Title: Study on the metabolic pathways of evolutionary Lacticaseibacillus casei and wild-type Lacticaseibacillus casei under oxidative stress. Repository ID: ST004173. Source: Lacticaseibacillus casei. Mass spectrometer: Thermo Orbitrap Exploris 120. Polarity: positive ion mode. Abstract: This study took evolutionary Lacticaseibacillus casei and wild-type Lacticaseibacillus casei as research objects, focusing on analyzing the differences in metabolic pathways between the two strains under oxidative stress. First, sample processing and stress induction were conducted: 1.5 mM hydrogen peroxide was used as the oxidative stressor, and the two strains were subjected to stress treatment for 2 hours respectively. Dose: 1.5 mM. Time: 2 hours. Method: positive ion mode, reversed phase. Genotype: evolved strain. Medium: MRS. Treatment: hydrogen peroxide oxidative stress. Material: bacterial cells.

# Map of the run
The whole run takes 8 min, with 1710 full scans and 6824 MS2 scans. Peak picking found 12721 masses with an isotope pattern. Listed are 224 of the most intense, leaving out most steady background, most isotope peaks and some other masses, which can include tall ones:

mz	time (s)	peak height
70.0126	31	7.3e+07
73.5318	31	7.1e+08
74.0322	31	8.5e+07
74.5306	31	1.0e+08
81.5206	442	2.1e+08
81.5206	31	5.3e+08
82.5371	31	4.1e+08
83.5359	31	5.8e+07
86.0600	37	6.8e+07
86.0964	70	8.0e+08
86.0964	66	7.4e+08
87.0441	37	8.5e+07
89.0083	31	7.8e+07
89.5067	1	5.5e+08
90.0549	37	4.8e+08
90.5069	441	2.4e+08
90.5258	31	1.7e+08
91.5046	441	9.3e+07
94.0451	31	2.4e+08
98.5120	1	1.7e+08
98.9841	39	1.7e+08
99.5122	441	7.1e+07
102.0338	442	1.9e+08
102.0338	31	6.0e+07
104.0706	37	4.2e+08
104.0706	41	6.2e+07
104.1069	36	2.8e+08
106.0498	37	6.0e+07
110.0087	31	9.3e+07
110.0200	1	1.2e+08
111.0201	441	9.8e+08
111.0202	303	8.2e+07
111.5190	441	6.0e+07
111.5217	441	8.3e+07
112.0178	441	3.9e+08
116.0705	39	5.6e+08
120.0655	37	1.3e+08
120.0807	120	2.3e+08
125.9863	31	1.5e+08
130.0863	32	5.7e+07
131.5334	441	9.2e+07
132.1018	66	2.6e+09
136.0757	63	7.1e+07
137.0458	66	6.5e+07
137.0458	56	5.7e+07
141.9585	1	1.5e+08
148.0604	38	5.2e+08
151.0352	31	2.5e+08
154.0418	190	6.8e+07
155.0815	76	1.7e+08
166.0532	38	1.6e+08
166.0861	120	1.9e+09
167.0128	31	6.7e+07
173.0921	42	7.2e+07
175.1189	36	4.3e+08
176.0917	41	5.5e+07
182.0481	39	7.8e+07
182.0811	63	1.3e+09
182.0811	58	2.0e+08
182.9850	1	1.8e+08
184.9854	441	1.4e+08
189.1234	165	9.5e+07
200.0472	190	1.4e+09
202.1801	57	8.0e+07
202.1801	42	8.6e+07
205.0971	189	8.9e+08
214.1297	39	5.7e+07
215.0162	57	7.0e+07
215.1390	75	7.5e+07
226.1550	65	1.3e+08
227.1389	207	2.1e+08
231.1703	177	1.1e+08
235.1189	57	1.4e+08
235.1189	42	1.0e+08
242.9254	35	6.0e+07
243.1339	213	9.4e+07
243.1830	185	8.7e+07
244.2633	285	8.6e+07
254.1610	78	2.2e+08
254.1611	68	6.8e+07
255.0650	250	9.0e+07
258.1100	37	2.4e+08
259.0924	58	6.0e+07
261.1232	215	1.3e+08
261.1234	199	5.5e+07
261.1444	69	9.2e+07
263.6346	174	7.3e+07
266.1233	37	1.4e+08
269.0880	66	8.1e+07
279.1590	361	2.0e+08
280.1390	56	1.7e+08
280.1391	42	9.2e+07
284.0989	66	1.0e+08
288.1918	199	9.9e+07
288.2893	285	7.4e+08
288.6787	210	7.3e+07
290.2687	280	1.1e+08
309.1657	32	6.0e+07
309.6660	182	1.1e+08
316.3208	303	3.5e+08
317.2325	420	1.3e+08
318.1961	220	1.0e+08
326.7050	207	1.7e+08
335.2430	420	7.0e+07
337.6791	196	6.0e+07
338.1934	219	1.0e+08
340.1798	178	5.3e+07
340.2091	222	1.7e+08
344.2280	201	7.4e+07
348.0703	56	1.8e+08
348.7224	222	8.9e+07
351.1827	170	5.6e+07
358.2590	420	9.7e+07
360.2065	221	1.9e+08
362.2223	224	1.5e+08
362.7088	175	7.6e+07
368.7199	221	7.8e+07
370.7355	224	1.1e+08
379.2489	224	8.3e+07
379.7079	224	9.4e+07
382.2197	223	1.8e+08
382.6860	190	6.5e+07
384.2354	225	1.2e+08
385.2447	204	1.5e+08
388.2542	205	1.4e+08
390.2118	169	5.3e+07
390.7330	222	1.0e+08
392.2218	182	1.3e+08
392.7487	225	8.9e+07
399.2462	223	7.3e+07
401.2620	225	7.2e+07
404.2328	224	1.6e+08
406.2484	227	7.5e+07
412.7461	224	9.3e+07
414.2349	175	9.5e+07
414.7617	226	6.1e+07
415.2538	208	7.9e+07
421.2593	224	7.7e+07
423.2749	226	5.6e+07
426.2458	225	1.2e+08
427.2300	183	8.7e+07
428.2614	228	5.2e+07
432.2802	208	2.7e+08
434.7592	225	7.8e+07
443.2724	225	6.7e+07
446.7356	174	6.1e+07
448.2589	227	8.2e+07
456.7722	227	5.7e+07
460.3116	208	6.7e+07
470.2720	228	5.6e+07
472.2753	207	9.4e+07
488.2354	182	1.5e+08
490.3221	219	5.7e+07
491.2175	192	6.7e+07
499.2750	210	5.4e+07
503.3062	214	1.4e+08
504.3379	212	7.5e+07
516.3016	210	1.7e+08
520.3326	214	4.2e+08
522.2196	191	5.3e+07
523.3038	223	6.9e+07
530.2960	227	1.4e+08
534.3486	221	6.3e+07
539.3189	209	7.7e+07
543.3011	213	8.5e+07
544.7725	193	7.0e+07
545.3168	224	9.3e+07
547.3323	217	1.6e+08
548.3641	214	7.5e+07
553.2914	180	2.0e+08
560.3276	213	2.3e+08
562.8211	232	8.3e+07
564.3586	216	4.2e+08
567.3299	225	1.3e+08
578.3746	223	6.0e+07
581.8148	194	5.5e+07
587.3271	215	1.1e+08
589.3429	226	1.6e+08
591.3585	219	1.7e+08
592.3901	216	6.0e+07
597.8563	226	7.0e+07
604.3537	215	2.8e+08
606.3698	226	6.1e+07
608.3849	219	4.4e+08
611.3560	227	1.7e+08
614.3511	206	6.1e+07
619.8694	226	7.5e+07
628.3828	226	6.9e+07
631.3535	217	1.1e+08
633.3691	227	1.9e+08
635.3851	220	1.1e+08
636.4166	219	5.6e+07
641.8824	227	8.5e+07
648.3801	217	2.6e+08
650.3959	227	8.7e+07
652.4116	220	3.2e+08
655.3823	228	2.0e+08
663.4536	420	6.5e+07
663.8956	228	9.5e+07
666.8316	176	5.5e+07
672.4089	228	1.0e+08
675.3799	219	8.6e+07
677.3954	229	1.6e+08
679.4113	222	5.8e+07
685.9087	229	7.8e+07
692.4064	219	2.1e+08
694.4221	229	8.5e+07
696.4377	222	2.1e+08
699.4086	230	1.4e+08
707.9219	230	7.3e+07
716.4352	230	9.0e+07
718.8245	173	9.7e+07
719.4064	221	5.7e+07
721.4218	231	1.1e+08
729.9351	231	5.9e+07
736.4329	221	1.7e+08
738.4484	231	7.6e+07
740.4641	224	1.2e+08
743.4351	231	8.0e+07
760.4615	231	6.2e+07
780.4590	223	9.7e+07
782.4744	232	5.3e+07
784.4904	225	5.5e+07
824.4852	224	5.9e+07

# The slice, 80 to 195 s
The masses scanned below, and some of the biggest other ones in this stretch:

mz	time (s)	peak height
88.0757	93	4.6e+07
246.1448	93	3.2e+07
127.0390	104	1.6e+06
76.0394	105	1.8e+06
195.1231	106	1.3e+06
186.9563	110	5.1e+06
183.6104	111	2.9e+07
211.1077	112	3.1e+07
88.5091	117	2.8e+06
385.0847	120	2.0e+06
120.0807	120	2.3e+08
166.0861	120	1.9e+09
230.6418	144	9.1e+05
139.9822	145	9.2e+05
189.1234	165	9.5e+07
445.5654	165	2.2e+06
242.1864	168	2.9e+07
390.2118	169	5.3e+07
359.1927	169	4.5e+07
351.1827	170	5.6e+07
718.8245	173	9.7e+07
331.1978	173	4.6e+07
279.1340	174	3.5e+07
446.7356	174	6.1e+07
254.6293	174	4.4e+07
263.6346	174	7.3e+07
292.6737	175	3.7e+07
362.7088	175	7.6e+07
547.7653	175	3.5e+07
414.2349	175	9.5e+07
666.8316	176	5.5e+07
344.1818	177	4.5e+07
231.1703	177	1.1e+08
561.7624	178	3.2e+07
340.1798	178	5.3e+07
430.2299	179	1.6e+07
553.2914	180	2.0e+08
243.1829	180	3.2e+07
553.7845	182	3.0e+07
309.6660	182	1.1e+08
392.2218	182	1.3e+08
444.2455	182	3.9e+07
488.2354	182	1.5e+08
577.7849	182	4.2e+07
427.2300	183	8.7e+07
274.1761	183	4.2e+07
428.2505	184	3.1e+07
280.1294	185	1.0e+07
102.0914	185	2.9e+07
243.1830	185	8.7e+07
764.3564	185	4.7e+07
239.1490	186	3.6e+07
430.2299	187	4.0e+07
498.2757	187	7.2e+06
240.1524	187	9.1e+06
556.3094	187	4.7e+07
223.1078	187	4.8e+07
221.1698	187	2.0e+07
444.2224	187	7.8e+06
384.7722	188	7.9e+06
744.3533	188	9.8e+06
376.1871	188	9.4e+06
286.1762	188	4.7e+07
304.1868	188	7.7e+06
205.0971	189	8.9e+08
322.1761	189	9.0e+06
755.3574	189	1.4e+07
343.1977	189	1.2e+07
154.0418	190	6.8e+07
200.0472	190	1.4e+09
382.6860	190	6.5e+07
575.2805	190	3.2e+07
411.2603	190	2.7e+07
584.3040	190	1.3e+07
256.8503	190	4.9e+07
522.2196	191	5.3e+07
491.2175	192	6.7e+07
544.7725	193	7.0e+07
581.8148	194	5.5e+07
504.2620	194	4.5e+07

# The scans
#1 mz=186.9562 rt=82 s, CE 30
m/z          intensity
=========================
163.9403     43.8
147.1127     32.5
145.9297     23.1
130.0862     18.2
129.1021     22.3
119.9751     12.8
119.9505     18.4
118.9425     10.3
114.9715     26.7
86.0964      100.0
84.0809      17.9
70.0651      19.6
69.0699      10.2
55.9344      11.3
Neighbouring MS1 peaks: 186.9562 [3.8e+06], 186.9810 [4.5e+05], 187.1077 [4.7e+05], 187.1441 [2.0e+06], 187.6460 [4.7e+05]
Likely inorganic or metal-containing ion. Confidence 0.80. The spectrum may be mixed.

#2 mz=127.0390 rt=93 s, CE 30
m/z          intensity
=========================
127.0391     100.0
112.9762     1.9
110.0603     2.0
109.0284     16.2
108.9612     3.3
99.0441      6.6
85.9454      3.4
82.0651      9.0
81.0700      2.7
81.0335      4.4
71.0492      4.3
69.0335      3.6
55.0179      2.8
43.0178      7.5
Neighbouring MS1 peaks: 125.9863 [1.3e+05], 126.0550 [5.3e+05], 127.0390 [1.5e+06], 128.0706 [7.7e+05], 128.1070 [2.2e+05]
Composition C6H7O3+; not identified further. Confidence 1.00.
Assigned peaks: 43.0178 C2H3O+; 55.0179 C3H3O+; 69.0335 C4H5O+; 71.0492 C4H7O+; 81.0335 C5H5O+; 99.0441 C5H7O2+; 109.0284 C6H5O2+; 127.0391 C6H7O3+ (precursor)

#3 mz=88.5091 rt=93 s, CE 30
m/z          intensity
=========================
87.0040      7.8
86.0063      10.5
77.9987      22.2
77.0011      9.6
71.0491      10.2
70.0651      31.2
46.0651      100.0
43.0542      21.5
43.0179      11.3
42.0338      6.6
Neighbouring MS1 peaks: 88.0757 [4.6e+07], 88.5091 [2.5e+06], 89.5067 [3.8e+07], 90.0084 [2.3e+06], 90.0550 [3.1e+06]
Formula: undetermined. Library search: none. The spectrum may be mixed.

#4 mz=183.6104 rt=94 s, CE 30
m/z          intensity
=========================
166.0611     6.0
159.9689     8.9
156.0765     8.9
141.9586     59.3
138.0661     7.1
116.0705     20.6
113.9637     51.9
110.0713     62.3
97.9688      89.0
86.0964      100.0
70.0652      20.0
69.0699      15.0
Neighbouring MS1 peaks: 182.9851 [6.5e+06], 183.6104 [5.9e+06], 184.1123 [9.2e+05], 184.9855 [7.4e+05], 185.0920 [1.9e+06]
Formula: undetermined. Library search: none. The spectrum may be mixed.

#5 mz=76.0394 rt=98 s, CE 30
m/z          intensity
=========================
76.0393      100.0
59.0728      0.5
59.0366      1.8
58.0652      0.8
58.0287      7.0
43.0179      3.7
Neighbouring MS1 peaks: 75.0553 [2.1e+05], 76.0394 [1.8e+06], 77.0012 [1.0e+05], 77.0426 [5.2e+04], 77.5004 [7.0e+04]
[M+H]+ of C2H5NO2; best candidate, uncertain: Acetohydroxamic acid, CC(=O)NO. Confidence 0.54. Likely class: Carboxylic acids and derivatives.
Assigned peaks: 58.0287 C2H4NO+; 76.0393 C2H6NO2+ (precursor)
Possible structures for C2H5NO2 [M+H]+ (probability): Acetohydroxamic acid, CC(=O)NO: 54%; Glycine, NCC(=O)O: 6%; not listed: 40%

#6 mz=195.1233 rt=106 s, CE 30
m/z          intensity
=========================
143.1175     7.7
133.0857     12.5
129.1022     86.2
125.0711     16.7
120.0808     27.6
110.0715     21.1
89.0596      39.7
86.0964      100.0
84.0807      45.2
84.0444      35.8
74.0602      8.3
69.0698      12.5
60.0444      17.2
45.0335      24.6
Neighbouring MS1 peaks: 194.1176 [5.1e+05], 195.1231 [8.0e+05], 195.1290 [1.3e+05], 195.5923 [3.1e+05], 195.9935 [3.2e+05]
Small ions: 133.0857 C6H13O3+, 129.1022 C6H13N2O+, 125.0711 C6H9N2O+, 120.0808 C8H10N+, 110.0715 C5H8N3+, 89.0596 C4H9O2+, 86.0964 C5H12N+, 84.0807 C5H10N+, 84.0444 C4H6NO+, 74.0602 C3H8NO+, 60.0444 C2H6NO+, 45.0335 C2H5O+. Commonly read as 120.0808 (phenylalanine immonium), 110.0715 (histidine immonium), 89.0596 (polyethylene glycol unit), though other structures fit. Formula: undetermined. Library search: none. The spectrum may be mixed.

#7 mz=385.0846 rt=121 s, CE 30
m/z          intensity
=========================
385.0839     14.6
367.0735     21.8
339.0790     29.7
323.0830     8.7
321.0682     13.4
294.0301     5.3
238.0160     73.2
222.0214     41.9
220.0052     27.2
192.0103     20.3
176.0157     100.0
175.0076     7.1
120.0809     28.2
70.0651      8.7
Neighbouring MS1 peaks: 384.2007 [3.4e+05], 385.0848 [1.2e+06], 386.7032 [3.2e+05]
Losses from the precursor: H2O to 367.0735, CH2O2 to 339.0790, CH2O2 + H2O to 321.0682. Small ions: 120.0809 C8H10N+, 70.0651 C4H8N+. Commonly read as 120.0809 (phenylalanine immonium), though other structures fit. Candidate ion formulas, none certain: C16H15F2N2O7+, score 0.16. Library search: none.

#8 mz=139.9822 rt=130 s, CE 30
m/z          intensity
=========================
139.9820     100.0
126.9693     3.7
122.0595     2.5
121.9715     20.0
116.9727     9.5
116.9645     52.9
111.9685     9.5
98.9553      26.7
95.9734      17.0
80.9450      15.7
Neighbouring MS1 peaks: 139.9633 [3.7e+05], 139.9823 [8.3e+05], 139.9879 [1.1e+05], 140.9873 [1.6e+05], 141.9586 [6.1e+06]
Likely inorganic or metal-containing ion. Confidence 0.80.

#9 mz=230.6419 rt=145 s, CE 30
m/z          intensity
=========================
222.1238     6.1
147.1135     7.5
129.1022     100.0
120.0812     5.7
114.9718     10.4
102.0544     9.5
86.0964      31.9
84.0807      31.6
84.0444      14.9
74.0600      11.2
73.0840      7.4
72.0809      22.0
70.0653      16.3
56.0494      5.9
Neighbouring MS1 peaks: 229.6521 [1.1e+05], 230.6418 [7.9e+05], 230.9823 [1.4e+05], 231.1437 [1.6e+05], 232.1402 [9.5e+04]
Formula: undetermined. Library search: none.

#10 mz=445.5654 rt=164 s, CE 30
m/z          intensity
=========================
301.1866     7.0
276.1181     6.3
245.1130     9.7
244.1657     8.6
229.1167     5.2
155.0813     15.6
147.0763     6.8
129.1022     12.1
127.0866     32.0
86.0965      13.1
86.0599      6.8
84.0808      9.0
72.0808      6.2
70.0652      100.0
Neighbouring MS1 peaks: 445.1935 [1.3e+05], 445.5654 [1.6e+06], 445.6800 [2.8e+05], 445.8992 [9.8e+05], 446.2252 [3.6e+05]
Small ions: 155.0813 C7H11N2O2+, 147.0763 C5H11N2O3+, 129.1022 C6H13N2O+, 127.0866 C6H11N2O+, 86.0965 C5H12N+, 86.0599 C4H8NO+, 84.0808 C5H10N+, 72.0808 C4H10N+, 70.0652 C4H8N+. Commonly read as 70.0652 (proline immonium), though other structures fit. Formula: undetermined. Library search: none. The spectrum may be mixed.

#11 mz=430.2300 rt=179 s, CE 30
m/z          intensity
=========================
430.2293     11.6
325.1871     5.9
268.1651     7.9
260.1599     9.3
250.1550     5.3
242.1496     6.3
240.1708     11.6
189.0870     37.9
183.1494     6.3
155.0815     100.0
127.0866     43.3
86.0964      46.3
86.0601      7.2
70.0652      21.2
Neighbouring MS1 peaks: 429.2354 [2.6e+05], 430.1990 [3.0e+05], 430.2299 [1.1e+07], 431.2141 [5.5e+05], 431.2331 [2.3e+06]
Likely formula C18H31N5O7 ([M+H]+, ion C18H32N5O7+). Confidence 0.74.
Assigned peaks: 70.0652 C4H8N+; 86.0601 C4H8NO+; 86.0964 C5H12N+; 127.0866 C6H11N2O+; 155.0815 C7H11N2O2+; 183.1494 C10H19N2O+; 189.0870 C7H13N2O4+; 240.1708 C12H22N3O2+; 242.1496 C11H20N3O3+; 250.1550 C13H20N3O2+; 260.1599 C11H22N3O4+; 268.1651 C13H22N3O3+; 325.1871 C15H25N4O4+; 430.2293 C18H32N5O7+ (precursor)
Possible structures for C18H31N5O7 [M+H]+ (probability): CC(C)CC(NC(=O)C1CCCN1C(=O)CN)C(=O)NCC(=O)NC(CO)C(=O)O: 7%; CCC(C)C(NC(=O)C1CCCN1C(=O)CN)C(=O)NCC(=O)NC(CO)C(=O)O: 4%; not listed: 89%

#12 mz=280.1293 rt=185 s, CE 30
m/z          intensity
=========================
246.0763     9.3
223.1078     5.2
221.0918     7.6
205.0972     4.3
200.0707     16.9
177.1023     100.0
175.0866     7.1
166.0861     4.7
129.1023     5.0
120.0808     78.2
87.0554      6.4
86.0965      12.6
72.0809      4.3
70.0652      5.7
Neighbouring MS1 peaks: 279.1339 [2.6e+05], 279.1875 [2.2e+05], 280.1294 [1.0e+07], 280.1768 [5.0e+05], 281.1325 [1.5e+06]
[M+H]+ of C13H17N3O4; probably asparaginyl-phenylalanine, NC(=O)CC(N)C(=O)NC(Cc1ccccc1)C(=O)O or a near isomer. Confidence 0.90.
Assigned peaks: 70.0652 C4H8N+; 72.0809 C4H10N+; 86.0965 C5H12N+; 87.0554 C3H7N2O+; 120.0808 C8H10N+; 129.1023 C6H13N2O+; 166.0861 C9H12NO2+; 175.0866 C10H11N2O+; 177.1023 C10H13N2O+; 200.0707 C12H10NO2+; 205.0972 C11H13N2O2+; 221.0918 C11H13N2O3+; 223.1078 C11H15N2O3+

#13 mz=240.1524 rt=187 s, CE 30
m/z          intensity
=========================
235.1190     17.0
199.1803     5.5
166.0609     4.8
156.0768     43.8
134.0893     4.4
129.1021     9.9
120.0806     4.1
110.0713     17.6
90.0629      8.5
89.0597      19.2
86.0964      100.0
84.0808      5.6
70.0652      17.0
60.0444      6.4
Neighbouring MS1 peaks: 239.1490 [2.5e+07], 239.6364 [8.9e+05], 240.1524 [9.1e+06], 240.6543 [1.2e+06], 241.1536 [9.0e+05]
Small ions: 110.0713 C5H8N3+, 86.0964 C5H12N+, 84.0808 C5H10N+, 70.0652 C4H8N+. Commonly read as 110.0713 (histidine immonium), 86.0964 (leucine or isoleucine immonium), 70.0652 (proline immonium), though other structures fit. Formula: undetermined. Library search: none.

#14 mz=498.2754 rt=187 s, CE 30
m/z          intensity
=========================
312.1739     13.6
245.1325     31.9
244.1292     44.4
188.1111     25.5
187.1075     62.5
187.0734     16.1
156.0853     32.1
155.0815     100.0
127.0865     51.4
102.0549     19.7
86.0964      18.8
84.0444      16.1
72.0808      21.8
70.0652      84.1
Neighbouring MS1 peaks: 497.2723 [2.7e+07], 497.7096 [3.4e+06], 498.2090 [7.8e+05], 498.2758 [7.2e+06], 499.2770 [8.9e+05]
[M+H]+ of C22H36N6O7; probably CC(NC(=O)C1CCCN1C(=O)CNC(=O)C(NC(=O)C1CCCN1C(=O)CN)C(C)C)C(=O)O or a near isomer. The selected precursor is its M+1 isotope peak. Confidence 0.71.

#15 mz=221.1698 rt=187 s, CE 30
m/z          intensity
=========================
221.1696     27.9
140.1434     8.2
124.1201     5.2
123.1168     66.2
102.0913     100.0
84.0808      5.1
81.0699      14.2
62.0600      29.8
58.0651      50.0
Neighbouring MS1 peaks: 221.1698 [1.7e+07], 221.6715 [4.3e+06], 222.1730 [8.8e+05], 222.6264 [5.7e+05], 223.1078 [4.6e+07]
Likely multiply charged ion. Another ion of the same compound would help confirm this. Confidence 0.90.

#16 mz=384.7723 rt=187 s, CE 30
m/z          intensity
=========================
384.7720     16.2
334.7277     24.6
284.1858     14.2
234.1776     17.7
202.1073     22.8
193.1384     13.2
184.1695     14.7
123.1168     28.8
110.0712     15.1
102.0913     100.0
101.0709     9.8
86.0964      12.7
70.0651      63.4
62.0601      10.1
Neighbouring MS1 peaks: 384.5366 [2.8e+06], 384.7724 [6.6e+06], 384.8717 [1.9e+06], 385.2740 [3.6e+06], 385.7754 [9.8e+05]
Likely multiply charged ion. Another ion of the same compound would help confirm this. Confidence 0.90. The spectrum may be mixed.

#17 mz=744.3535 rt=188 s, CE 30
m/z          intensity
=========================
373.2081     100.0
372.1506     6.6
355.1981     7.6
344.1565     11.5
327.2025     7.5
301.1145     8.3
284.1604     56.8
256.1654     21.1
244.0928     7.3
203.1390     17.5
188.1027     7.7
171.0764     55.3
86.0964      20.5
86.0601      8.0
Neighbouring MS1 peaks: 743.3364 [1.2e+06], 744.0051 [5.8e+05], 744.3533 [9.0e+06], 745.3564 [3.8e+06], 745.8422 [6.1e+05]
Ion formula probably C30H50N9O13+. Confidence 0.58.
Assigned peaks: 86.0601 C4H8NO+; 86.0964 C5H12N+; 171.0764 C7H11N2O3+; 188.1027 C7H14N3O3+; 203.1390 C9H19N2O3+; 244.0928 C9H14N3O5+; 256.1654 C12H22N3O3+; 284.1604 C13H22N3O4+; 327.2025 C15H27N4O4+; 344.1565 C13H22N5O6+; 373.2081 C16H29N4O6+

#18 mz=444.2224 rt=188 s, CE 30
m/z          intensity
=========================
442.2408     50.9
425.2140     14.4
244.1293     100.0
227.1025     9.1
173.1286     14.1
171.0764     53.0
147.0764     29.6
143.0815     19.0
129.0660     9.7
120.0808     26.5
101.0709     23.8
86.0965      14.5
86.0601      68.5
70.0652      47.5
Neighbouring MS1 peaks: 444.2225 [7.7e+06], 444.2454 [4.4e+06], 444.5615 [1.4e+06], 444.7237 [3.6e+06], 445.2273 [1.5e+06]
Small ions: 173.1286 C8H17N2O2+, 171.0764 C7H11N2O3+, 147.0764 C5H11N2O3+, 143.0815 C6H11N2O2+, 129.0660 C5H9N2O2+, 120.0808 C8H10N+, 101.0709 C4H9N2O+, 86.0965 C5H12N+, 86.0601 C4H8NO+, 70.0652 C4H8N+. Commonly read as 120.0808 (phenylalanine immonium), 70.0652 (proline immonium), though other structures fit. Formula: undetermined. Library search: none. The spectrum may be mixed.

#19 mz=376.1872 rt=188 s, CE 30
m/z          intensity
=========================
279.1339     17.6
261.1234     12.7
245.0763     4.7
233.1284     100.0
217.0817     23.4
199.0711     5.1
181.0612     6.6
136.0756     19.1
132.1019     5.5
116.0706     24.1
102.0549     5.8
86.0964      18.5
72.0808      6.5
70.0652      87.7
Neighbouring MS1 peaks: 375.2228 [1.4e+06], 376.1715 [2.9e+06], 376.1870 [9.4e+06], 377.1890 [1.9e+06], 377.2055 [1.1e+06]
[M+H]+ of C19H25N3O5; a weak lead is Pro-Tyr-Pro, O=C(NC(Cc1ccc(O)cc1)C(=O)N1CCCC1C(=O)O)C1CCCN1 or something close to it. Confidence 0.67.
Assigned peaks: 70.0652 C4H8N+; 72.0808 C4H10N+; 86.0964 C5H12N+; 102.0549 C4H8NO2+; 116.0706 C5H10NO2+; 132.1019 C6H14NO2+; 136.0756 C8H10NO+; 181.0612 C8H9N2O3+; 199.0711 C8H11N2O4+; 217.0817 C8H13N2O5+; 233.1284 C13H17N2O2+; 261.1234 C14H17N2O3+; 279.1339 C14H19N2O4+

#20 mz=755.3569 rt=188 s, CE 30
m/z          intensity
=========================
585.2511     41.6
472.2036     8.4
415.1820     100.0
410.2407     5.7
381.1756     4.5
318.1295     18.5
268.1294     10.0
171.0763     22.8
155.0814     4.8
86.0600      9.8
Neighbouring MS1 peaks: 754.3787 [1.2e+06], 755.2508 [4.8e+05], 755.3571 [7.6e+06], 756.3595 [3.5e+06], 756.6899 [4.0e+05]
Ion formula probably C32H51N8O13+. Confidence 0.68.
Assigned peaks: 86.0600 C4H8NO+; 155.0814 C7H11N2O2+; 171.0763 C7H11N2O3+; 268.1294 C12H18N3O4+; 318.1295 C12H20N3O7+; 585.2511 C24H37N6O11+

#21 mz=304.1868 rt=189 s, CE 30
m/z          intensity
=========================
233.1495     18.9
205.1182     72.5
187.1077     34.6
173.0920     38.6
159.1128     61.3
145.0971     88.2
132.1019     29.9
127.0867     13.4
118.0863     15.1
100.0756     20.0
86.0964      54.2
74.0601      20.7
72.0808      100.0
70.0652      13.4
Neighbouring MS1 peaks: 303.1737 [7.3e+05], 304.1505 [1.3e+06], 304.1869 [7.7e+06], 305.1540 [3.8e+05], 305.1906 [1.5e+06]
Composition C13H26N3O5+; not identified further. Another ion of the same compound would help confirm this. Confidence 0.96.
Assigned peaks: 70.0652 C4H8N+; 72.0808 C4H10N+; 74.0601 C3H8NO+; 86.0964 C5H12N+; 100.0756 C5H10NO+; 118.0863 C5H12NO2+; 127.0867 C6H11N2O+; 132.1019 C6H14NO2+; 145.0971 C6H13N2O2+; 159.1128 C7H15N2O2+; 173.0920 C7H13N2O3+; 187.1077 C8H15N2O3+; 205.1182 C8H17N2O4+; 233.1495 C10H21N2O4+

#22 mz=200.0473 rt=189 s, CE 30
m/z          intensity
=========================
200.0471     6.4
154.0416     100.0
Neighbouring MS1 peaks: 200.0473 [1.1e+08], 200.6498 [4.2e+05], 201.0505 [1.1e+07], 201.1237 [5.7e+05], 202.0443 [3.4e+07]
[M+H]+ of C9H10ClNO2; best candidate, uncertain: Fenclonine, NC(Cc1ccc(Cl)cc1)C(=O)O. Confidence 0.55. Likely class: Carboxylic acids and derivatives.
Assigned peaks: 154.0416 C8H9ClN+; 200.0471 C9H11ClNO2+ (precursor)
Possible structures for C9H10ClNO2 [M+H]+ (probability): Fenclonine, NC(Cc1ccc(Cl)cc1)C(=O)O: 55%; 2-Chloro-phenylalanine, NC(Cc1ccccc1Cl)C(=O)O: 14%; 3-chloro-phenylalanine, NC(Cc1cccc(Cl)c1)C(=O)O: 9%; not listed: 22%

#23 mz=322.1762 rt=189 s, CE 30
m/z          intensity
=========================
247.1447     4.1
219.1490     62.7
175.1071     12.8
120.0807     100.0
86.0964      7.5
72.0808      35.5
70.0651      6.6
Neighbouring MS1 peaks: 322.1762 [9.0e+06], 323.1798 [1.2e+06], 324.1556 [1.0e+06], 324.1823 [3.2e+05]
[M+H]+ of C16H23N3O4; probably Phe-Val-Gly, CC(C)C(NC(=O)C(N)Cc1ccccc1)C(=O)NCC(=O)O or a near isomer. Confidence 0.72. Likely class: Polypeptides.
Assigned peaks: 70.0651 C4H8N+; 72.0808 C4H10N+; 86.0964 C5H12N+; 120.0807 C8H10N+; 175.1071 C7H15N2O3+; 219.1490 C13H19N2O+; 247.1447 C14H19N2O2+

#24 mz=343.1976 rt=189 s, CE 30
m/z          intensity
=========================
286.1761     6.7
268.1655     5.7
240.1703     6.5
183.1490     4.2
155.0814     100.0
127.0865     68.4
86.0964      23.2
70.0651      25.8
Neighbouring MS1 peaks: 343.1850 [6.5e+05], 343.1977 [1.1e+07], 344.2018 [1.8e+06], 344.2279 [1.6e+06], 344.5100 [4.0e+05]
Likely formula C15H26N4O5 ([M+H]+, ion C15H27N4O5+). Confidence 1.00.
Assigned peaks: 70.0651 C4H8N+; 86.0964 C5H12N+; 127.0865 C6H11N2O+; 155.0814 C7H11N2O2+; 183.1490 C10H19N2O+; 240.1703 C12H22N3O2+; 268.1655 C13H22N3O3+; 286.1761 C13H24N3O4+

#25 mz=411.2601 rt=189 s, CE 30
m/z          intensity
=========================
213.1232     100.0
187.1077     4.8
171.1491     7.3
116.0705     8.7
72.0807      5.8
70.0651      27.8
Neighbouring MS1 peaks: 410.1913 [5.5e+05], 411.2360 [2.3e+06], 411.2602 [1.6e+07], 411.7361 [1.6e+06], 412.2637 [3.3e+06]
[M+H]+ of C20H34N4O5; probably CC(C)C(N)C(=O)NC(C(=O)N1CCCC1C(=O)N1CCCC1C(=O)O)C(C)C or a near isomer. Confidence 0.75. Likely class: Polypeptides.
Assigned peaks: 70.0651 C4H8N+; 72.0807 C4H10N+; 116.0705 C5H10NO2+; 171.1491 C9H19N2O+; 187.1077 C8H15N2O3+; 213.1232 C10H17N2O3+

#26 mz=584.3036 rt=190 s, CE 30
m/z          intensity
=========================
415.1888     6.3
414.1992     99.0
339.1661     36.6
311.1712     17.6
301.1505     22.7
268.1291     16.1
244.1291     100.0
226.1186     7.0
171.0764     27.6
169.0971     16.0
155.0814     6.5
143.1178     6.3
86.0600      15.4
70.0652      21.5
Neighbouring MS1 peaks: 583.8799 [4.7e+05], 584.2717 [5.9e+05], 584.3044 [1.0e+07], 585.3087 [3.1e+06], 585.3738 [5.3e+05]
Ion formula probably C25H42N7O9+. Confidence 0.64.
Assigned peaks: 70.0652 C4H8N+; 86.0600 C4H8NO+; 143.1178 C7H15N2O+; 155.0814 C7H11N2O2+; 169.0971 C8H13N2O2+; 171.0764 C7H11N2O3+; 226.1186 C10H16N3O3+; 244.1291 C10H18N3O4+; 268.1291 C12H18N3O4+; 301.1505 C12H21N4O5+; 311.1712 C14H23N4O4+; 339.1661 C15H23N4O5+

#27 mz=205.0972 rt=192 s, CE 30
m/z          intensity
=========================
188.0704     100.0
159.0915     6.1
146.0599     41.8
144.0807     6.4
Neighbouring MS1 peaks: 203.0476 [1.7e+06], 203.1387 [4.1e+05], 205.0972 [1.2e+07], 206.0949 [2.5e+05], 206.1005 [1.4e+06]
Tryptophan, C11H12N2O2, [M+H]+, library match (level 2). SMILES NC(Cc1c[nH]c2ccccc12)C(=O)O Could also be O=C(O)CNCc1c[nH]c2ccccc12.
Assigned peaks: 144.0807 C10H10N+; 146.0599 C9H8NO+; 159.0915 C10H11N2+; 188.0704 C11H10NO2+

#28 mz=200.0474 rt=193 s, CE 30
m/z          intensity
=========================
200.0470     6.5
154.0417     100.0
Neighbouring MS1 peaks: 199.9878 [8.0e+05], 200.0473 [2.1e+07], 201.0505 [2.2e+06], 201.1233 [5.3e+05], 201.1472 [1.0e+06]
Composition C9H11ClNO2+; not identified further. Confidence 0.99.
Assigned peaks: 154.0417 C8H9ClN+; 200.0470 C9H11ClNO2+ (precursor)
Possible structures for C9H10ClNO2 [M+H]+ (probability): Fenclonine, NC(Cc1ccc(Cl)cc1)C(=O)O: 14%; 2-Chloro-phenylalanine, NC(Cc1ccccc1Cl)C(=O)O: 5%; not listed: 81%

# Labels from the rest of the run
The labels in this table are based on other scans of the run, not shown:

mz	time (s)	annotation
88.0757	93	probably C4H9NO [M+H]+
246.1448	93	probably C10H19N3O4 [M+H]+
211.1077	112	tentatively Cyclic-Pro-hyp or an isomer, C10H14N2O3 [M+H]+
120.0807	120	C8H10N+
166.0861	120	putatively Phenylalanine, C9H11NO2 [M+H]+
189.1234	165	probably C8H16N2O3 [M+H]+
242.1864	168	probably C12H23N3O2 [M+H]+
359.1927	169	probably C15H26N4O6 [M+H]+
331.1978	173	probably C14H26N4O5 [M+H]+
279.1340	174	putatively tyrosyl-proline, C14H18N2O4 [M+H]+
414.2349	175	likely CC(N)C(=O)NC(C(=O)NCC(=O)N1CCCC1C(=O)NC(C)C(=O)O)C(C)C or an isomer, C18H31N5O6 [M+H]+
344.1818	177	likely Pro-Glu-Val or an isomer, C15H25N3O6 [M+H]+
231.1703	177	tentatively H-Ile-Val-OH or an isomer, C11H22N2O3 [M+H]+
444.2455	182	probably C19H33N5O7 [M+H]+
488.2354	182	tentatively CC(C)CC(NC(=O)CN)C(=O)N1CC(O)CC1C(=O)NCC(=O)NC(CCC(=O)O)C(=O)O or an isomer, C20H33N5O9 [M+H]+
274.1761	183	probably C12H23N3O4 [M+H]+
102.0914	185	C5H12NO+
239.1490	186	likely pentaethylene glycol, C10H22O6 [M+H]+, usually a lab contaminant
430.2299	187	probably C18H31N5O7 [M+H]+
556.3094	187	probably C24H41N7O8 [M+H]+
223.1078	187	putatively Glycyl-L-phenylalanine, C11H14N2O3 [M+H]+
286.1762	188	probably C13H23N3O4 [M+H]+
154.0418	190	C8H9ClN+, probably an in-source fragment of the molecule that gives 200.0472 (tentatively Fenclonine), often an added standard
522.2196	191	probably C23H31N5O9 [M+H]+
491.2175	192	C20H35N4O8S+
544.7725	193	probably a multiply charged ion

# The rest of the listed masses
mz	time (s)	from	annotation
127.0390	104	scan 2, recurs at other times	C6H7O3+ (perhaps background, or a peak's tail)
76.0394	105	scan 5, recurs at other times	tentatively Acetohydroxamic acid, C2H5NO2 [M+H]+ (perhaps background, or a peak's tail)
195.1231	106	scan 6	unknown
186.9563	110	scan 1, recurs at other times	probably an inorganic or metal-containing ion (perhaps background, or a peak's tail)
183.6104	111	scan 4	unknown
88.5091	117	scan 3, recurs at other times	unknown (perhaps background, or a peak's tail)
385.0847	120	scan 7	unknown
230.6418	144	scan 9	unknown
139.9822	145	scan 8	probably an inorganic or metal-containing ion
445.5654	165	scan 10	unknown
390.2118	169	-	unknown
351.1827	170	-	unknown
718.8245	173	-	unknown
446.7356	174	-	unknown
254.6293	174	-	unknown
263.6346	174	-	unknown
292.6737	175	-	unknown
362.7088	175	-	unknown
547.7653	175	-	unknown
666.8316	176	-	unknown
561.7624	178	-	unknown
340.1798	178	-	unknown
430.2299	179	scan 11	probably C18H31N5O7 [M+H]+
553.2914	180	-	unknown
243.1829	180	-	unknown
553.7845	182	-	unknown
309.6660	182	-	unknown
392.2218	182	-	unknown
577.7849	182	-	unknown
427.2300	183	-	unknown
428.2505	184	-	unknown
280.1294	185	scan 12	likely asparaginyl-phenylalanine or an isomer, C13H17N3O4 [M+H]+
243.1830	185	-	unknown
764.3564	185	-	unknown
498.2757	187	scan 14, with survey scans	probably an isotope peak of 497.2723
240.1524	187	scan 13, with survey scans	probably an isotope peak of 239.1490
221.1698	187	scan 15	probably a multiply charged ion
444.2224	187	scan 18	unknown
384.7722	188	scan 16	probably a multiply charged ion
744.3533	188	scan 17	tentatively C30H50N9O13+
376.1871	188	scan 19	tentatively Pro-Tyr-Pro or an isomer, C19H25N3O5 [M+H]+
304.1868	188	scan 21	probably C13H26N3O5+
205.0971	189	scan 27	putatively Tryptophan or an isomer, C11H12N2O2 [M+H]+
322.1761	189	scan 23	likely Phe-Val-Gly or an isomer, C16H23N3O4 [M+H]+
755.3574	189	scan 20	tentatively C32H51N8O13+
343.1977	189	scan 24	probably C15H26N4O5 [M+H]+
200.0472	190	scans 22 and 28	tentatively Fenclonine, C9H10ClNO2 [M+H]+, often an added standard
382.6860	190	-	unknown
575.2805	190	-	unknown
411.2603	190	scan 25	likely CC(C)C(N)C(=O)NC(C(=O)N1CCCC1C(=O)N1CCCC1C(=O)O)C(C)C or an isomer, C20H34N4O5 [M+H]+
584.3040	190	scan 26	tentatively C25H42N7O9+
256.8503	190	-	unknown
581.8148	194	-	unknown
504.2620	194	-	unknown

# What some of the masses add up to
- At 190 s, 2 masses probably come from one molecule, tentatively Fenclonine (C9H10ClNO2), often an added standard: 200.0472 [M+H]+ and 154.0418 fragment.